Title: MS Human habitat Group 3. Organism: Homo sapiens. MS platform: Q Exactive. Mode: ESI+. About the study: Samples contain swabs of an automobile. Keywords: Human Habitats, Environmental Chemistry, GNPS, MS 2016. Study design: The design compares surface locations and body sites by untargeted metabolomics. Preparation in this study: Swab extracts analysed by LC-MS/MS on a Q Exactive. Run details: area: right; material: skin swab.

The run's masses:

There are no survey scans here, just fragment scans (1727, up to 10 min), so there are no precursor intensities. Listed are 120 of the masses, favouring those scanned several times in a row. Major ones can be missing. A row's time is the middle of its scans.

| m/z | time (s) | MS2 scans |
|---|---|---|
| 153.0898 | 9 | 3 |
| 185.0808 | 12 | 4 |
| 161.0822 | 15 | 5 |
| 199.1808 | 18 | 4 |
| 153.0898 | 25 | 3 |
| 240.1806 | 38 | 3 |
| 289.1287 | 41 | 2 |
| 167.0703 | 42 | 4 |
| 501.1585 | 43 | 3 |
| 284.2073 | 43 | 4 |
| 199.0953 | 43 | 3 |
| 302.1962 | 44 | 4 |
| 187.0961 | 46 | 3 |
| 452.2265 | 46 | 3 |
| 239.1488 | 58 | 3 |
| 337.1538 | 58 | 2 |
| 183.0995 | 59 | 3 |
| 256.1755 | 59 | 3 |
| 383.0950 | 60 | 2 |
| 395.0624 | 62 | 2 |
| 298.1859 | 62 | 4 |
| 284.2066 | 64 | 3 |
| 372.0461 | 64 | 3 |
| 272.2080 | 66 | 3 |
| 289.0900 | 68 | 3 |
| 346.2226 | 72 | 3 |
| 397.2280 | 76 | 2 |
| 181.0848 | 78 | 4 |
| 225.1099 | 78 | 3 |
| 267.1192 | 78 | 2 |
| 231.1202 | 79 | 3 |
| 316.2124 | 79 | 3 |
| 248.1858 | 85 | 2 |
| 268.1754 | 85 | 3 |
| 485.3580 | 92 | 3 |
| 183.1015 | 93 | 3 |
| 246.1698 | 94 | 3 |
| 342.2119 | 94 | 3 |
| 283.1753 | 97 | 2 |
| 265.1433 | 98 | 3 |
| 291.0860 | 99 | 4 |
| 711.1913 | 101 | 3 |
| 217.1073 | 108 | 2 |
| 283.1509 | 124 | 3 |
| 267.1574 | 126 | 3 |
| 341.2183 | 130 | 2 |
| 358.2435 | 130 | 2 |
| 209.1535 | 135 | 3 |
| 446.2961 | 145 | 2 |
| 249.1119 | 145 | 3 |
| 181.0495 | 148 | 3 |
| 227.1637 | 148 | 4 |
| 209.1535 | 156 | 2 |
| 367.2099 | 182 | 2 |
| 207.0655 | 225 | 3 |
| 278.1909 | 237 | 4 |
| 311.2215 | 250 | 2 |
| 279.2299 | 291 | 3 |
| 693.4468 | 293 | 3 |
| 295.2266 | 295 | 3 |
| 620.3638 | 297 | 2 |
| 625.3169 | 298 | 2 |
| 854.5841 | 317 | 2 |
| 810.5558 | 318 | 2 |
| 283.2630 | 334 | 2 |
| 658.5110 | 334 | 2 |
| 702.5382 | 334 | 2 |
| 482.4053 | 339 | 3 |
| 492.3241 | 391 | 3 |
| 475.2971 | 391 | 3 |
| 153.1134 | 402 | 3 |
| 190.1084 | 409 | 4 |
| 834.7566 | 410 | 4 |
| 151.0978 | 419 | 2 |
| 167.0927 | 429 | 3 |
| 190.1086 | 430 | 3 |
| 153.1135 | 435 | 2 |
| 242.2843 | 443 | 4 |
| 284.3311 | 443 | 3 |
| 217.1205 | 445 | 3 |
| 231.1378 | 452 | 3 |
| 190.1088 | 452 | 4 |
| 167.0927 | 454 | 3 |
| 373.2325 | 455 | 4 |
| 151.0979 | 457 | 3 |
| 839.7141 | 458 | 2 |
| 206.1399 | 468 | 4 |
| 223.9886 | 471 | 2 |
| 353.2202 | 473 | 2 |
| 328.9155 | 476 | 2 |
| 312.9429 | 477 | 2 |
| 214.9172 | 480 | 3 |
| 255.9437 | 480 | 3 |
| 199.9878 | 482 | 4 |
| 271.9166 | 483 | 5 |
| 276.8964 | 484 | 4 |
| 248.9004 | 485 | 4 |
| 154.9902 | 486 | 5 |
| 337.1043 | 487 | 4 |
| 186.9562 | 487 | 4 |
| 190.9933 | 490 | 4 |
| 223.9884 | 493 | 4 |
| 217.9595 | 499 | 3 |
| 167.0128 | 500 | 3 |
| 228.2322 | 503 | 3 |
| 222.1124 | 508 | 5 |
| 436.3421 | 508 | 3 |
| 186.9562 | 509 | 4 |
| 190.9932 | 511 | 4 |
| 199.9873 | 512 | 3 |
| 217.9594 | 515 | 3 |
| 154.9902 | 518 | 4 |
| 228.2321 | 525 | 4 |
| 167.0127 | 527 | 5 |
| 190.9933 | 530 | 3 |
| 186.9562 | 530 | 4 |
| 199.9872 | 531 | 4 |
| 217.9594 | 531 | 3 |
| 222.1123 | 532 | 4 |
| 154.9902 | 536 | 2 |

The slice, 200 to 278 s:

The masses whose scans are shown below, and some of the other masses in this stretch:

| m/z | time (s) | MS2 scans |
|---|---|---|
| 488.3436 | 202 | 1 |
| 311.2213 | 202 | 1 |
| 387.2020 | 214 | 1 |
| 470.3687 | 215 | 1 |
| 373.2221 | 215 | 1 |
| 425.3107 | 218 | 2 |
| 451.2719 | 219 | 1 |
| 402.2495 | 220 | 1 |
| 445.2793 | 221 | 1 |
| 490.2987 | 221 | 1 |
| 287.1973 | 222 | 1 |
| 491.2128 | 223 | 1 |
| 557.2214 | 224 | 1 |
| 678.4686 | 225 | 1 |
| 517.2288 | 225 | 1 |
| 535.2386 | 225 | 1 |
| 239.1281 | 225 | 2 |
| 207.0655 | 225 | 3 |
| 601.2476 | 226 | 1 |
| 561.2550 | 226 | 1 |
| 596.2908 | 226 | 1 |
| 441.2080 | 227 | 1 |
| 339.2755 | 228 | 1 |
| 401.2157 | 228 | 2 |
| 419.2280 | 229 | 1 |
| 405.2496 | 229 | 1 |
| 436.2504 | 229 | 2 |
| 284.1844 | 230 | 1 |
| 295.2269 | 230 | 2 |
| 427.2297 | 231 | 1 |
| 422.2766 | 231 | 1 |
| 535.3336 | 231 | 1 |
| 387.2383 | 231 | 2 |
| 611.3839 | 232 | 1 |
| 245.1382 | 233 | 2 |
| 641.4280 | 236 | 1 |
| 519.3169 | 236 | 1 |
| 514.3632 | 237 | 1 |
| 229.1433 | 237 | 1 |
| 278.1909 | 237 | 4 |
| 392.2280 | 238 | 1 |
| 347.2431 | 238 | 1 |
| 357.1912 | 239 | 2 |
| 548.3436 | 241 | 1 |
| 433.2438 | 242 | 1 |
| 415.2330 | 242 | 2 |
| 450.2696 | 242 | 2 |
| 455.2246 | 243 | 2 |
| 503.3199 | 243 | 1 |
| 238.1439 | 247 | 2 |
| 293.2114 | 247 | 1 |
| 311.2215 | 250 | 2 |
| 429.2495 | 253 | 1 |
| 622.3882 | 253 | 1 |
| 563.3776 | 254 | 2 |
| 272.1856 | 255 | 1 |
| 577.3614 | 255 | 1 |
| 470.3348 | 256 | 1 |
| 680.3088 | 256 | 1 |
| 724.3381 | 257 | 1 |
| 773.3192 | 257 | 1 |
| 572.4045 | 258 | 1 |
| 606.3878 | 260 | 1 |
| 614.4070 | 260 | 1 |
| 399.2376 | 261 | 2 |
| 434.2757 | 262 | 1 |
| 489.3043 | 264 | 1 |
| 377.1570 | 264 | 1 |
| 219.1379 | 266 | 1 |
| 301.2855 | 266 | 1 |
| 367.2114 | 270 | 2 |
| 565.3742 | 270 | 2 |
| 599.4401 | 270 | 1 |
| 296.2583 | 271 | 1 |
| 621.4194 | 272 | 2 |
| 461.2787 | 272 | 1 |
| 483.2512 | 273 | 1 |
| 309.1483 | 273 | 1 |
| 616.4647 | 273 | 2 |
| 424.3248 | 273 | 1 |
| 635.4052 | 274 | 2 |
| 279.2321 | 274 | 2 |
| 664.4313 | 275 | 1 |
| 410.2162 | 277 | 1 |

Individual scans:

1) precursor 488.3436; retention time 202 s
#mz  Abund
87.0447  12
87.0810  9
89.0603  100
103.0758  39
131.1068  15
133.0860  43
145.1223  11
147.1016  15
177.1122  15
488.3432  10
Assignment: C22H50NO10+; most likely C22H46O10 as [M+NH4]+. No structure assigned. Likely class: Organooxygen compounds.
Candidates for C22H46O10 [M+NH4]+, with the chance of each: CCCOCCOCCOCCOCCOCCOCCOCCOCCOCCOC: 23% | COCCOCCOCCOCCOCCOCCOCCOCCOCCOC(C)C: 10% | none of these: 67%
Peaks: 87.0447: C4H7O2+ | 87.0810: C5H11O+ | 89.0603: C4H9O2+ | 103.0758: C5H11O2+ | 131.1068: C7H15O2+ | 145.1223: C8H17O2+ | 147.1016: C7H15O3+ | 177.1122: C8H17O4+ | 488.3432: C22H50NO10+ precursor

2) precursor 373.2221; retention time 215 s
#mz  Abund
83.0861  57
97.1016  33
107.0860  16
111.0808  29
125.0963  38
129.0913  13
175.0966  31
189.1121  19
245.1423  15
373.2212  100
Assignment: Ion formula C19H33O7+; adduct and structure open. This ion alone may not settle the call.
Peaks: 83.0861: C6H11+ | 97.1016: C7H13+ | 107.0860: C8H11+ | 111.0808: C7H11O+ | 125.0963: C8H13O+ | 129.0913: C7H13O2+ | 175.0966: C8H15O4+ | 189.1121: C9H17O4+ | 373.2212: C19H33O7+ precursor

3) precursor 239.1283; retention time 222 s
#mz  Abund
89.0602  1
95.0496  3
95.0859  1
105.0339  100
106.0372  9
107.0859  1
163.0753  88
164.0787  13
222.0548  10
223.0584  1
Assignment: C13H19O4+; most likely C13H18O4 as [M+H]+. No structure assigned. Likely class: Benzene and substituted derivatives.
Peaks: 105.0339: C7H5O+ | 163.0753: C10H11O2+ loss of C3H8O2

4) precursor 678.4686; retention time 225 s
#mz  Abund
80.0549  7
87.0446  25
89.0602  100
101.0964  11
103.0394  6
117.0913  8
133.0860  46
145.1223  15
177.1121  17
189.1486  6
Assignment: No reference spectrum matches. No formula scored well. Fragments with one fitting formula: 103.0394 C4H7O3+, 101.0964 C6H13O+, 89.0602 C4H9O2+, 87.0446 C4H7O2+. Often a marker: 89.0602 (polyethylene glycol unit); isomers are possible.

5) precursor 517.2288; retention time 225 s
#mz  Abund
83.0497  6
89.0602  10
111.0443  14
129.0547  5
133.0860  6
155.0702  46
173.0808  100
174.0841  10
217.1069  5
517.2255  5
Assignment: C24H37O12+; most likely C24H36O12 as [M+H]+. No structure assigned. Likely class: Carboxylic acids and derivatives.
Candidates for C24H36O12 [M+H]+, with the chance of each: O=C1CCCCC(=O)OCCOC(=O)CCCCC(=O)OCCOC(=O)CCCCC(=O)OCCO1 (in silico): 20% | none of these: 80%
Peaks: 83.0497: C5H7O+ | 89.0602: C4H9O2+ | 111.0443: C6H7O2+ | 129.0547: C6H9O3+ | 155.0702: C8H11O3+ | 173.0808: C8H13O4+ | 217.1069: C10H17O5+ | 517.2255: C24H37O12+ precursor

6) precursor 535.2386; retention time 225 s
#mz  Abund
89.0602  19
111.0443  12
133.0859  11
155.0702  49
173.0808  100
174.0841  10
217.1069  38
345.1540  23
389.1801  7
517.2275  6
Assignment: C24H39O13+; most likely C24H38O13 as [M+H]+. No structure assigned. Likely class: Carboxylic acids and derivatives.
Candidates for C24H38O13 [M+H]+, with the chance of each: O=C(O)CCCCC(=O)OCCOCCOC(=O)CCCCC(=O)OCCOC(=O)CCCCC(=O)O (in silico): 10% | none of these: 90%
Peaks: 89.0602: C4H9O2+ | 111.0443: C6H7O2+ | 155.0702: C8H11O3+ | 173.0808: C8H13O4+ | 217.1069: C10H17O5+ | 345.1540: C16H25O8+ | 389.1801: C18H29O9+ | 517.2275: C24H37O12+ loss of H2O

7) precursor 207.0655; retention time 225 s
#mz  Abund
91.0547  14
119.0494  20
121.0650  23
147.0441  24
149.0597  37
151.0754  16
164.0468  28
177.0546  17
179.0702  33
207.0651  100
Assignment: Ion formula C11H11O4+; adduct and structure open.
Peaks: 91.0547: C7H7+ | 119.0494: C8H7O+ loss of C3H4O3 | 121.0650: C8H9O+ loss of C3H2O3 | 147.0441: C9H7O2+ loss of C2H4O2 | 149.0597: C9H9O2+ loss of C2H2O2 | 151.0754: C9H11O2+ loss of C2O2 | 164.0468: C9H8O3+• | 177.0546: C10H9O3+ loss of CH2O | 179.0702: C10H11O3+ loss of CO | 207.0651: C11H11O4+ precursor

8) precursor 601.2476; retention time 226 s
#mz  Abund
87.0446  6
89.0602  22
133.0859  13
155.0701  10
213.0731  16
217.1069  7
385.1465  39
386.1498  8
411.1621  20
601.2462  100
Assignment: C26H42NaO14+; most likely C26H42O14 as [M+Na]+. No structure assigned.
Peaks: 87.0446: C4H7O2+ | 89.0602: C4H9O2+ | 155.0701: C8H11O3+ | 213.0731: C8H14NaO5+ | 217.1069: C10H17O5+ | 385.1465: C16H26NaO9+ | 411.1621: C18H28NaO9+ | 601.2462: C26H42NaO14+ precursor

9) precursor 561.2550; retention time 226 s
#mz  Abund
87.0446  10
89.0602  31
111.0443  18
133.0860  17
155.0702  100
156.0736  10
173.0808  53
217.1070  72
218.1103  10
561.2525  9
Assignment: Appears at about the same time as scan 8, and together they fit one molecule, C26H42O14, as [M+Na]+ there and [M+H-H2O]+ here. Without that clue: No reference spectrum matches. Formula candidates: C26H41O13+ 0.67. Top candidate: [M+H]+ of C26H40O13. Assuming C26H41O13+: peaks explained: 217.1070 C10H17O5+, 173.0808 C8H13O4+, 155.0702 C8H11O3+, 111.0443 C6H7O2+, 89.0602 C4H9O2+, 87.0446 C4H7O2+.

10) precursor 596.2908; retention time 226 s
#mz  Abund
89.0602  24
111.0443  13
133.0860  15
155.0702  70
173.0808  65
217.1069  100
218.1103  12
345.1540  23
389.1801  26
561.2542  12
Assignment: Comes out with scan 8, and the two masses fit one molecule, C26H42O14, as [M+Na]+ there and [M+NH4]+ here. So this ion is probably C26H46NO14+.
Candidates for C26H42O14 [M+NH4]+, with the chance of each: O=C(O)CCCCC(=O)OCCOCCOC(=O)CCCCC(=O)OCCOCCOC(=O)CCCCC(=O)O (in silico): 19% | none of these: 81%
Peaks: 89.0602: C4H9O2+ | 111.0443: C6H7O2+ | 155.0702: C8H11O3+ | 173.0808: C8H13O4+ | 217.1069: C10H17O5+ | 345.1540: C16H25O8+ | 389.1801: C18H29O9+ | 561.2542: C26H41O13+ loss of H2O + NH3

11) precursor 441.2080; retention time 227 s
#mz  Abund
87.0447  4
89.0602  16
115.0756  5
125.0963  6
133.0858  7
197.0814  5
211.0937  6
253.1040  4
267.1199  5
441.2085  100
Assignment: Tentative composition C20H34NaO9+.
Peaks: 87.0447: C4H7O2+ | 89.0602: C4H9O2+ | 115.0756: C6H11O2+ | 125.0963: C8H13O+ | 197.0814: C10H13O4+ | 211.0937: C9H16NaO4+ | 253.1040: C11H18NaO5+ | 267.1199: C12H20NaO5+ | 441.2085: C20H34NaO9+ precursor

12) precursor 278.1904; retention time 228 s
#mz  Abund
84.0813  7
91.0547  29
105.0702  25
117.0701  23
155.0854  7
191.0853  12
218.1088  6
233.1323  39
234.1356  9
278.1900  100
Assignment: [M+H]+, C20H23N, CN(C)CCC=C1c2ccccc2CCc2ccccc21, Amitriptyline [level 2]. Compound class: Benzenoids > Dibenzocycloheptenes.
Peaks: 84.0813: C5H10N+ | 91.0547: C7H7+ benzyl/tropylium | 105.0702: C8H9+ | 117.0701: C9H9+ | 155.0854: C12H11+ | 191.0853: C15H11+ loss of C5H13N | 218.1088: C17H14+• | 233.1323: C18H17+ loss of C2H7N | 278.1900: C20H24N+ precursor

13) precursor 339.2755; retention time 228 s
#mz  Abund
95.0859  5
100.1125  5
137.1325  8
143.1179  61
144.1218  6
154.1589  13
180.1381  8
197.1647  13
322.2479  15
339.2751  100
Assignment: C18H35N4O2+; most likely C18H34N4O2 as [M+H]+. No structure assigned.
Candidates for C18H34N4O2 [M+H]+, with the chance of each: CC1(C)CC(N=C=O)CC(C)(CNC(=O)NCCCCCCN)C1 (in silico): 20% | none of these: 80%
Peaks: 95.0859: C7H11+ | 100.1125: C6H14N+ | 137.1325: C10H17+ | 143.1179: C7H15N2O+ | 154.1589: C10H20N+ | 180.1381: C11H18NO+ | 197.1647: C11H21N2O+ | 322.2479: C18H32N3O2+ loss of NH3 | 339.2751: C18H35N4O2+ precursor

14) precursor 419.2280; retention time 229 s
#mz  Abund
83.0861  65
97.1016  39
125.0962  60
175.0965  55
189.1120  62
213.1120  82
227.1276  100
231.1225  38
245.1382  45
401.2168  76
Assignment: Tentative composition C20H35O9+.
Peaks: 83.0861: C6H11+ | 97.1016: C7H13+ | 125.0962: C8H13O+ | 175.0965: C8H15O4+ | 189.1120: C9H17O4+ | 213.1120: C11H17O4+ | 227.1276: C12H19O4+ | 231.1225: C11H19O5+ | 245.1382: C12H21O5+ | 401.2168: C20H33O8+ loss of H2O

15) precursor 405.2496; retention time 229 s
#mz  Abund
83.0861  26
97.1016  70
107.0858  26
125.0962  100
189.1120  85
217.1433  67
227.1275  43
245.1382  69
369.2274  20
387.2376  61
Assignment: Tentative composition C20H37O8+.
Peaks: 83.0861: C6H11+ | 97.1016: C7H13+ | 107.0858: C8H11+ | 125.0962: C8H13O+ | 189.1120: C9H17O4+ | 217.1433: C11H21O4+ | 227.1275: C12H19O4+ | 245.1382: C12H21O5+ | 369.2274: C20H33O6+ loss of 2 H2O | 387.2376: C20H35O7+ loss of H2O

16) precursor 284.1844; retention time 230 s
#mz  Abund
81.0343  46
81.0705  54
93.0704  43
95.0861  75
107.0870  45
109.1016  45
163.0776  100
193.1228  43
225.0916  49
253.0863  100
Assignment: Ion formula C15H26NO4+; adduct and structure open. This scan alone may not settle the call. Much of the strong signal is not assigned to this ion.

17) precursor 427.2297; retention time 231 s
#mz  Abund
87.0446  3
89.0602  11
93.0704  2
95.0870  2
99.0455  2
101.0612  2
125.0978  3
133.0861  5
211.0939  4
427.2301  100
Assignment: Tentative composition C20H36NaO8+.
Peaks: 87.0446: C4H7O2+ | 89.0602: C4H9O2+ | 93.0704: C7H9+ | 211.0939: C9H16NaO4+ | 427.2301: C20H36NaO8+ precursor

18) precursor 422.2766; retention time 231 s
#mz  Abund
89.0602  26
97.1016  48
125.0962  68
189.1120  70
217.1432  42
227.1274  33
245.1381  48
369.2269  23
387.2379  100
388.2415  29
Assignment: Tentative composition C20H40NO8+.
Peaks: 89.0602: C4H9O2+ | 97.1016: C7H13+ | 125.0962: C8H13O+ | 189.1120: C9H17O4+ | 217.1432: C11H21O4+ | 227.1274: C12H19O4+ | 245.1381: C12H21O5+ | 369.2269: C20H33O6+ loss of 2 H2O + NH3 | 387.2379: C20H35O7+ loss of H2O + NH3

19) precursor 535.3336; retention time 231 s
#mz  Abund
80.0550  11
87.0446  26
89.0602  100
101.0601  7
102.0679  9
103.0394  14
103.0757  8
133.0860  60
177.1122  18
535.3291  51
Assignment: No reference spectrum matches. Formula candidates: C24H47N4O9+ 0.09. Fragments with one fitting formula: 103.0757 C5H11O2+, 103.0394 C4H7O3+, 101.0601 C5H9O2+, 89.0602 C4H9O2+, 87.0446 C4H7O2+. Often a marker: 89.0602 (polyethylene glycol unit); isomers are possible.

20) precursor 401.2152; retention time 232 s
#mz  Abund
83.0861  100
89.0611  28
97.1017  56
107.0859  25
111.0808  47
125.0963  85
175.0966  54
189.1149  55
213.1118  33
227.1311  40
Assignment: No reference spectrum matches. No formula scored well. Fragments with one fitting formula: 111.0808 C7H11O+, 107.0859 C8H11+, 97.1017 C7H13+, 83.0861 C6H11+.

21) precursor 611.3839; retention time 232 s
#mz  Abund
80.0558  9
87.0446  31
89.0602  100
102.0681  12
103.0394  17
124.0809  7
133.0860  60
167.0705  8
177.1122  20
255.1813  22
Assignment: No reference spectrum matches. No formula scored well. Fragments with one fitting formula: 103.0394 C4H7O3+, 89.0602 C4H9O2+, 87.0446 C4H7O2+. Often a marker: 89.0602 (polyethylene glycol unit); isomers are possible.

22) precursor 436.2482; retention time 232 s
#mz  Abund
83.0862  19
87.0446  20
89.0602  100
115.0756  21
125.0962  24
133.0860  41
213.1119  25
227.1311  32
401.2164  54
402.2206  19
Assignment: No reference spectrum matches. No formula scored well. Fragments with one fitting formula: 89.0602 C4H9O2+, 87.0446 C4H7O2+, 83.0862 C6H11+. Often a marker: 89.0602 (polyethylene glycol unit); isomers are possible.

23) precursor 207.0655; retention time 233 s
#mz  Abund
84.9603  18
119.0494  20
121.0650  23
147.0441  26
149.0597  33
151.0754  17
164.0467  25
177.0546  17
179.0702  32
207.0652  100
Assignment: Ion formula C11H11O4+; adduct and structure open.
Peaks: 119.0494: C8H7O+ loss of C3H4O3 | 121.0650: C8H9O+ loss of C3H2O3 | 147.0441: C9H7O2+ loss of C2H4O2 | 149.0597: C9H9O2+ loss of C2H2O2 | 151.0754: C9H11O2+ loss of C2O2 | 164.0467: C9H8O3+• | 177.0546: C10H9O3+ loss of CH2O | 179.0702: C10H11O3+ loss of CO | 207.0652: C11H11O4+ precursor

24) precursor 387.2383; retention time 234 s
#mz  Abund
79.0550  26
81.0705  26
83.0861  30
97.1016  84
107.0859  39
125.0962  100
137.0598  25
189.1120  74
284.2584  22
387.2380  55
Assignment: Ion formula C20H35O7+; adduct and structure open.
Peaks: 79.0550: C6H7+ | 81.0705: C6H9+ | 83.0861: C6H11+ | 97.1016: C7H13+ | 107.0859: C8H11+ | 125.0962: C8H13O+ | 137.0598: C8H9O2+ | 189.1120: C9H17O4+ | 387.2380: C20H35O7+ precursor

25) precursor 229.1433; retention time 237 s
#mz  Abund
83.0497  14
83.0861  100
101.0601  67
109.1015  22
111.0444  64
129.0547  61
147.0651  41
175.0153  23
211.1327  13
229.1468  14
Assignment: Ion formula C12H21O4+; adduct and structure open.
Peaks: 83.0497: C5H7O+ | 83.0861: C6H11+ | 101.0601: C5H9O2+ | 109.1015: C8H13+ | 111.0444: C6H7O2+ | 129.0547: C6H9O3+ | 147.0651: C6H11O4+ loss of C6H10 | 211.1327: C12H19O3+ loss of H2O

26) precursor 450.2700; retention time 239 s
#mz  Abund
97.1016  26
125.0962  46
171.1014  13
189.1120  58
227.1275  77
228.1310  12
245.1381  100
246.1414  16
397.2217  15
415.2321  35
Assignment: Tentative composition C21H40NO9+.
Peaks: 97.1016: C7H13+ | 125.0962: C8H13O+ | 171.1014: C9H15O3+ | 189.1120: C9H17O4+ | 227.1275: C12H19O4+ | 245.1381: C12H21O5+ | 397.2217: C21H33O7+ loss of 2 H2O + NH3 | 415.2321: C21H35O8+ loss of H2O + NH3

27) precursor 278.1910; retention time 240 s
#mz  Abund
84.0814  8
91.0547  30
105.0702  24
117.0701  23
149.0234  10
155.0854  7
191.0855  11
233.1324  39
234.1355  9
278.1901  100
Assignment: Ion formula C20H24N+; adduct and structure open. Likely class: Dibenzocycloheptenes.
Peaks: 84.0814: C5H10N+ | 91.0547: C7H7+ | 105.0702: C8H9+ | 117.0701: C9H9+ | 155.0854: C12H11+ | 191.0855: C15H11+ loss of C5H13N | 233.1324: C18H17+ loss of C2H7N | 278.1901: C20H24N+ precursor

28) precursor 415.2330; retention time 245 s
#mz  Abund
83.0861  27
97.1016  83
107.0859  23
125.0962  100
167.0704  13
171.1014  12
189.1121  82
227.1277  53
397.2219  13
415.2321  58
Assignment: Ion formula C21H35O8+; adduct and structure open.
Peaks: 83.0861: C6H11+ | 97.1016: C7H13+ | 107.0859: C8H11+ | 125.0962: C8H13O+ | 167.0704: C9H11O3+ | 171.1014: C9H15O3+ | 189.1121: C9H17O4+ | 227.1277: C12H19O4+ | 397.2219: C21H33O7+ loss of H2O | 415.2321: C21H35O8+ precursor

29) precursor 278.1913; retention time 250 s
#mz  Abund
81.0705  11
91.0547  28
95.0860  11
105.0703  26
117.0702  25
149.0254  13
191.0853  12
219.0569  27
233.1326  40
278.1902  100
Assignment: Ion formula C20H24N+; adduct and structure open.
Peaks: 81.0705: C6H9+ | 91.0547: C7H7+ | 95.0860: C7H11+ | 105.0703: C8H9+ | 117.0702: C9H9+ | 191.0853: C15H11+ loss of C5H13N | 233.1326: C18H17+ loss of C2H7N | 278.1902: C20H24N+ precursor

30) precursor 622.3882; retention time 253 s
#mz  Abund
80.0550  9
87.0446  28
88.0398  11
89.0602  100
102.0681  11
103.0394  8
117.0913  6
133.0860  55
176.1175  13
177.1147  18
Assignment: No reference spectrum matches. No formula scored well. Fragments with one fitting formula: 103.0394 C4H7O3+, 89.0602 C4H9O2+, 88.0398 C3H6NO2+, 87.0446 C4H7O2+. Often a marker: 89.0602 (polyethylene glycol unit); isomers are possible.

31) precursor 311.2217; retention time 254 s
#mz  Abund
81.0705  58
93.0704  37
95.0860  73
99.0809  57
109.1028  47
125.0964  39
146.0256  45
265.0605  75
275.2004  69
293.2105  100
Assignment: Ion formula C18H31O4+; adduct and structure open.
Peaks: 81.0705: C6H9+ | 93.0704: C7H9+ | 95.0860: C7H11+ | 99.0809: C6H11O+ | 125.0964: C8H13O+ | 275.2004: C18H27O2+ loss of 2 H2O | 293.2105: C18H29O3+ loss of H2O

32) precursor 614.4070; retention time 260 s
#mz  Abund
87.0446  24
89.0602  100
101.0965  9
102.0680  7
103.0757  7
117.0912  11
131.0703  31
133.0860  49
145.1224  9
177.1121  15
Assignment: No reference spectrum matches. No formula scored well. Fragments with one fitting formula: 103.0757 C5H11O2+, 101.0965 C6H13O+, 89.0602 C4H9O2+, 87.0446 C4H7O2+. Often a marker: 89.0602 (polyethylene glycol unit); isomers are possible.

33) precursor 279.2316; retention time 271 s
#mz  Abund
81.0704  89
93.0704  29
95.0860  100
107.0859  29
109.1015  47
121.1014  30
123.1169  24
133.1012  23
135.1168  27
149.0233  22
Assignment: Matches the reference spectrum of FA 18:3: C18H30O2, ion [M+H]+. Double-bond position and branching are not determined. (fatty acid).
Peaks: 81.0704: C6H9+ | 93.0704: C7H9+ | 95.0860: C7H11+ | 107.0859: C8H11+ | 109.1015: C8H13+ | 121.1014: C9H13+ | 123.1169: C9H15+ | 135.1168: C10H15+

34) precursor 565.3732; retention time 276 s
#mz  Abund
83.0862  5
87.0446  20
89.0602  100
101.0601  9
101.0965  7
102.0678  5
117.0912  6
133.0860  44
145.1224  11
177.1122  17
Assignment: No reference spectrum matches. Formula candidates: C32H53O8+ 0.70. Assuming C32H53O8+: fragments: 145.1224 C8H17O2+, 117.0912 C6H13O2+, 101.0965 C6H13O+, 101.0601 C5H9O2+, 87.0446 C4H7O2+, 83.0862 C6H11+.

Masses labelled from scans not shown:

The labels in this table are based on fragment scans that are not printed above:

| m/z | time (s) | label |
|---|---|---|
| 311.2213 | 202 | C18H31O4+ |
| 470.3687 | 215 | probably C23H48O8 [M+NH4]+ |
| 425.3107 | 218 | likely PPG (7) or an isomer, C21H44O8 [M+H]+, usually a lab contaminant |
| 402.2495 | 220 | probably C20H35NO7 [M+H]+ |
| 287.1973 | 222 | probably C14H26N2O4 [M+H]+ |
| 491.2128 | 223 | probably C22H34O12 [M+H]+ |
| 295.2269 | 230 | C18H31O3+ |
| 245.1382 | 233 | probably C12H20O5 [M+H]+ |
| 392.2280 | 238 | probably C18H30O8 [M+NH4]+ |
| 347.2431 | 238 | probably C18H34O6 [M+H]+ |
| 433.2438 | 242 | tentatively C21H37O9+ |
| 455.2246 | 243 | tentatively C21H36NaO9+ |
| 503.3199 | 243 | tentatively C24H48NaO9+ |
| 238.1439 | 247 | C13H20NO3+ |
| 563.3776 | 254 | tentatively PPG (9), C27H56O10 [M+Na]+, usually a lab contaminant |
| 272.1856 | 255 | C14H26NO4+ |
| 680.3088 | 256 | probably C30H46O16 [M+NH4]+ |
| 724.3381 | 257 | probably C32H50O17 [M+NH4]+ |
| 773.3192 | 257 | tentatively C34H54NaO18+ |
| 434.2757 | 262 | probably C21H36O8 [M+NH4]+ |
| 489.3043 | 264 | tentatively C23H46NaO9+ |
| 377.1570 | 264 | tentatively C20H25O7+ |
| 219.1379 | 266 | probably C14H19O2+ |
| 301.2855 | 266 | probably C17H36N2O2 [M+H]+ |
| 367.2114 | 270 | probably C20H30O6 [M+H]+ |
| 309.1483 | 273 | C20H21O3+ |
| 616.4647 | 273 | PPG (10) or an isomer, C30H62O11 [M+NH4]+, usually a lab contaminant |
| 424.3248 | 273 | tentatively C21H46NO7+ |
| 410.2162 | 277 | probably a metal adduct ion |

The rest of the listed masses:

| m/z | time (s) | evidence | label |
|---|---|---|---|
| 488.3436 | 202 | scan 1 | probably C22H46O10 [M+NH4]+ |
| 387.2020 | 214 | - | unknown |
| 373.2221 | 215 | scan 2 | probably C19H33O7+ |
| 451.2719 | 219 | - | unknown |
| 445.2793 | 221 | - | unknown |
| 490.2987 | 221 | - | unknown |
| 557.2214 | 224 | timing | probably [M+Na]+ of the molecule that gives 535.2386 (C24H38O13) |
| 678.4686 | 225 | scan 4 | unknown |
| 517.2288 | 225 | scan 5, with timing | probably [M+H-H2O]+ of the molecule that gives 535.2386 (C24H38O13) |
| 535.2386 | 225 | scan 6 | probably C24H38O13 [M+H]+ |
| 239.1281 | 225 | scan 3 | probably C13H18O4 [M+H]+ |
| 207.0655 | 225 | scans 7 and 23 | C11H11O4+ |
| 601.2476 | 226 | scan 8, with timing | probably [M+Na]+ of the molecule that gives 596.2908 (C26H42O14) |
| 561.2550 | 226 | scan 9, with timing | probably [M+H-H2O]+ of the molecule that gives 596.2908 (C26H42O14) |
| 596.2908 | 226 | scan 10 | probably C26H42O14 [M+NH4]+ |
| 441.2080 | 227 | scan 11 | tentatively C20H34NaO9+ |
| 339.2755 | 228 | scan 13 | probably C18H34N4O2 [M+H]+ |
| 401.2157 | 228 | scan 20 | unknown |
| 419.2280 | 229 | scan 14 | tentatively C20H35O9+ |
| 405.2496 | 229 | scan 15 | tentatively C20H37O8+ |
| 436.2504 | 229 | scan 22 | unknown |
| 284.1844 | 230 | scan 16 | probably C15H26NO4+ (the spectrum may be mixed) |
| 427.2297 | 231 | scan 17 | tentatively C20H36NaO8+ |
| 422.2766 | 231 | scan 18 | tentatively C20H40NO8+ |
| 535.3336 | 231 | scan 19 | unknown |
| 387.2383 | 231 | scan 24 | C20H35O7+ |
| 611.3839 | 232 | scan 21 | unknown |
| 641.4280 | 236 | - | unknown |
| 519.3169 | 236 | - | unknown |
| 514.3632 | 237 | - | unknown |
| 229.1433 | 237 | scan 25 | C12H21O4+ |
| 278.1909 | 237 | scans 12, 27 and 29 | putatively Amitriptyline, C20H23N [M+H]+ |
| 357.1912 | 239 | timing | probably [M+H-H2O]+ of the molecule that gives 392.2280 (C18H30O8) |
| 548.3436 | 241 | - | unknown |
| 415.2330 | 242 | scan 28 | C21H35O8+ |
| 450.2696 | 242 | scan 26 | tentatively C21H40NO9+ |
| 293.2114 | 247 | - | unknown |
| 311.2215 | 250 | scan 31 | C18H31O4+ |
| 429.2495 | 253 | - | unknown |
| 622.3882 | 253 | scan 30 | unknown |
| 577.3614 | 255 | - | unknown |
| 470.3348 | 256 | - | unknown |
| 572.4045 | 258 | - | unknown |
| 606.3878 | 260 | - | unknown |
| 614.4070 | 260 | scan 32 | unknown |
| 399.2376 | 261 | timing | probably [M+H-H2O]+ of the molecule that gives 434.2757 (C21H36O8) |
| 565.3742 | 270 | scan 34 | unknown |
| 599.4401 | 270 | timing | probably [M+H]+ of the molecule that gives 616.4647 (PPG (10) or an isomer), usually a lab contaminant |
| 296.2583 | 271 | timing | probably [M+NH4]+ of the molecule that gives 279.2321 (putatively FA 18:3) |
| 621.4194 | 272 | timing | probably [M+Na]+ of the molecule that gives 616.4647 (PPG (10) or an isomer), usually a lab contaminant |
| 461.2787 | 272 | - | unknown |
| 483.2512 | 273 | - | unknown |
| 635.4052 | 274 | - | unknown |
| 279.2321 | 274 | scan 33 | putatively FA 18:3, C18H30O2 [M+H]+ |
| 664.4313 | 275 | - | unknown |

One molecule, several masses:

- At 225 s, 3 masses probably come from one molecule, C24H38O13: 535.2386 [M+H]+, 557.2214 [M+Na]+ and 517.2288 [M+H-H2O]+.
- At 226 s, 3 masses probably come from one molecule, C26H42O14: 596.2908 [M+NH4]+, 601.2476 [M+Na]+ and 561.2550 [M+H-H2O]+.
- At 238 s, 2 masses probably come from one molecule, C18H30O8: 392.2280 [M+NH4]+ and 357.1912 [M+H-H2O]+.
- At 262 s, 2 masses probably come from one molecule, C21H36O8: 434.2757 [M+NH4]+ and 399.2376 [M+H-H2O]+.
- At 273 s, 3 masses probably come from one molecule, PPG (10) or an isomer (C30H62O11), usually a lab contaminant: 616.4647 [M+NH4]+, 599.4401 [M+H]+ and 621.4194 [M+Na]+.
- At 274 s, 2 masses probably come from one molecule, putatively FA 18:3 (C18H30O2): 279.2321 [M+H]+ and 296.2583 [M+NH4]+.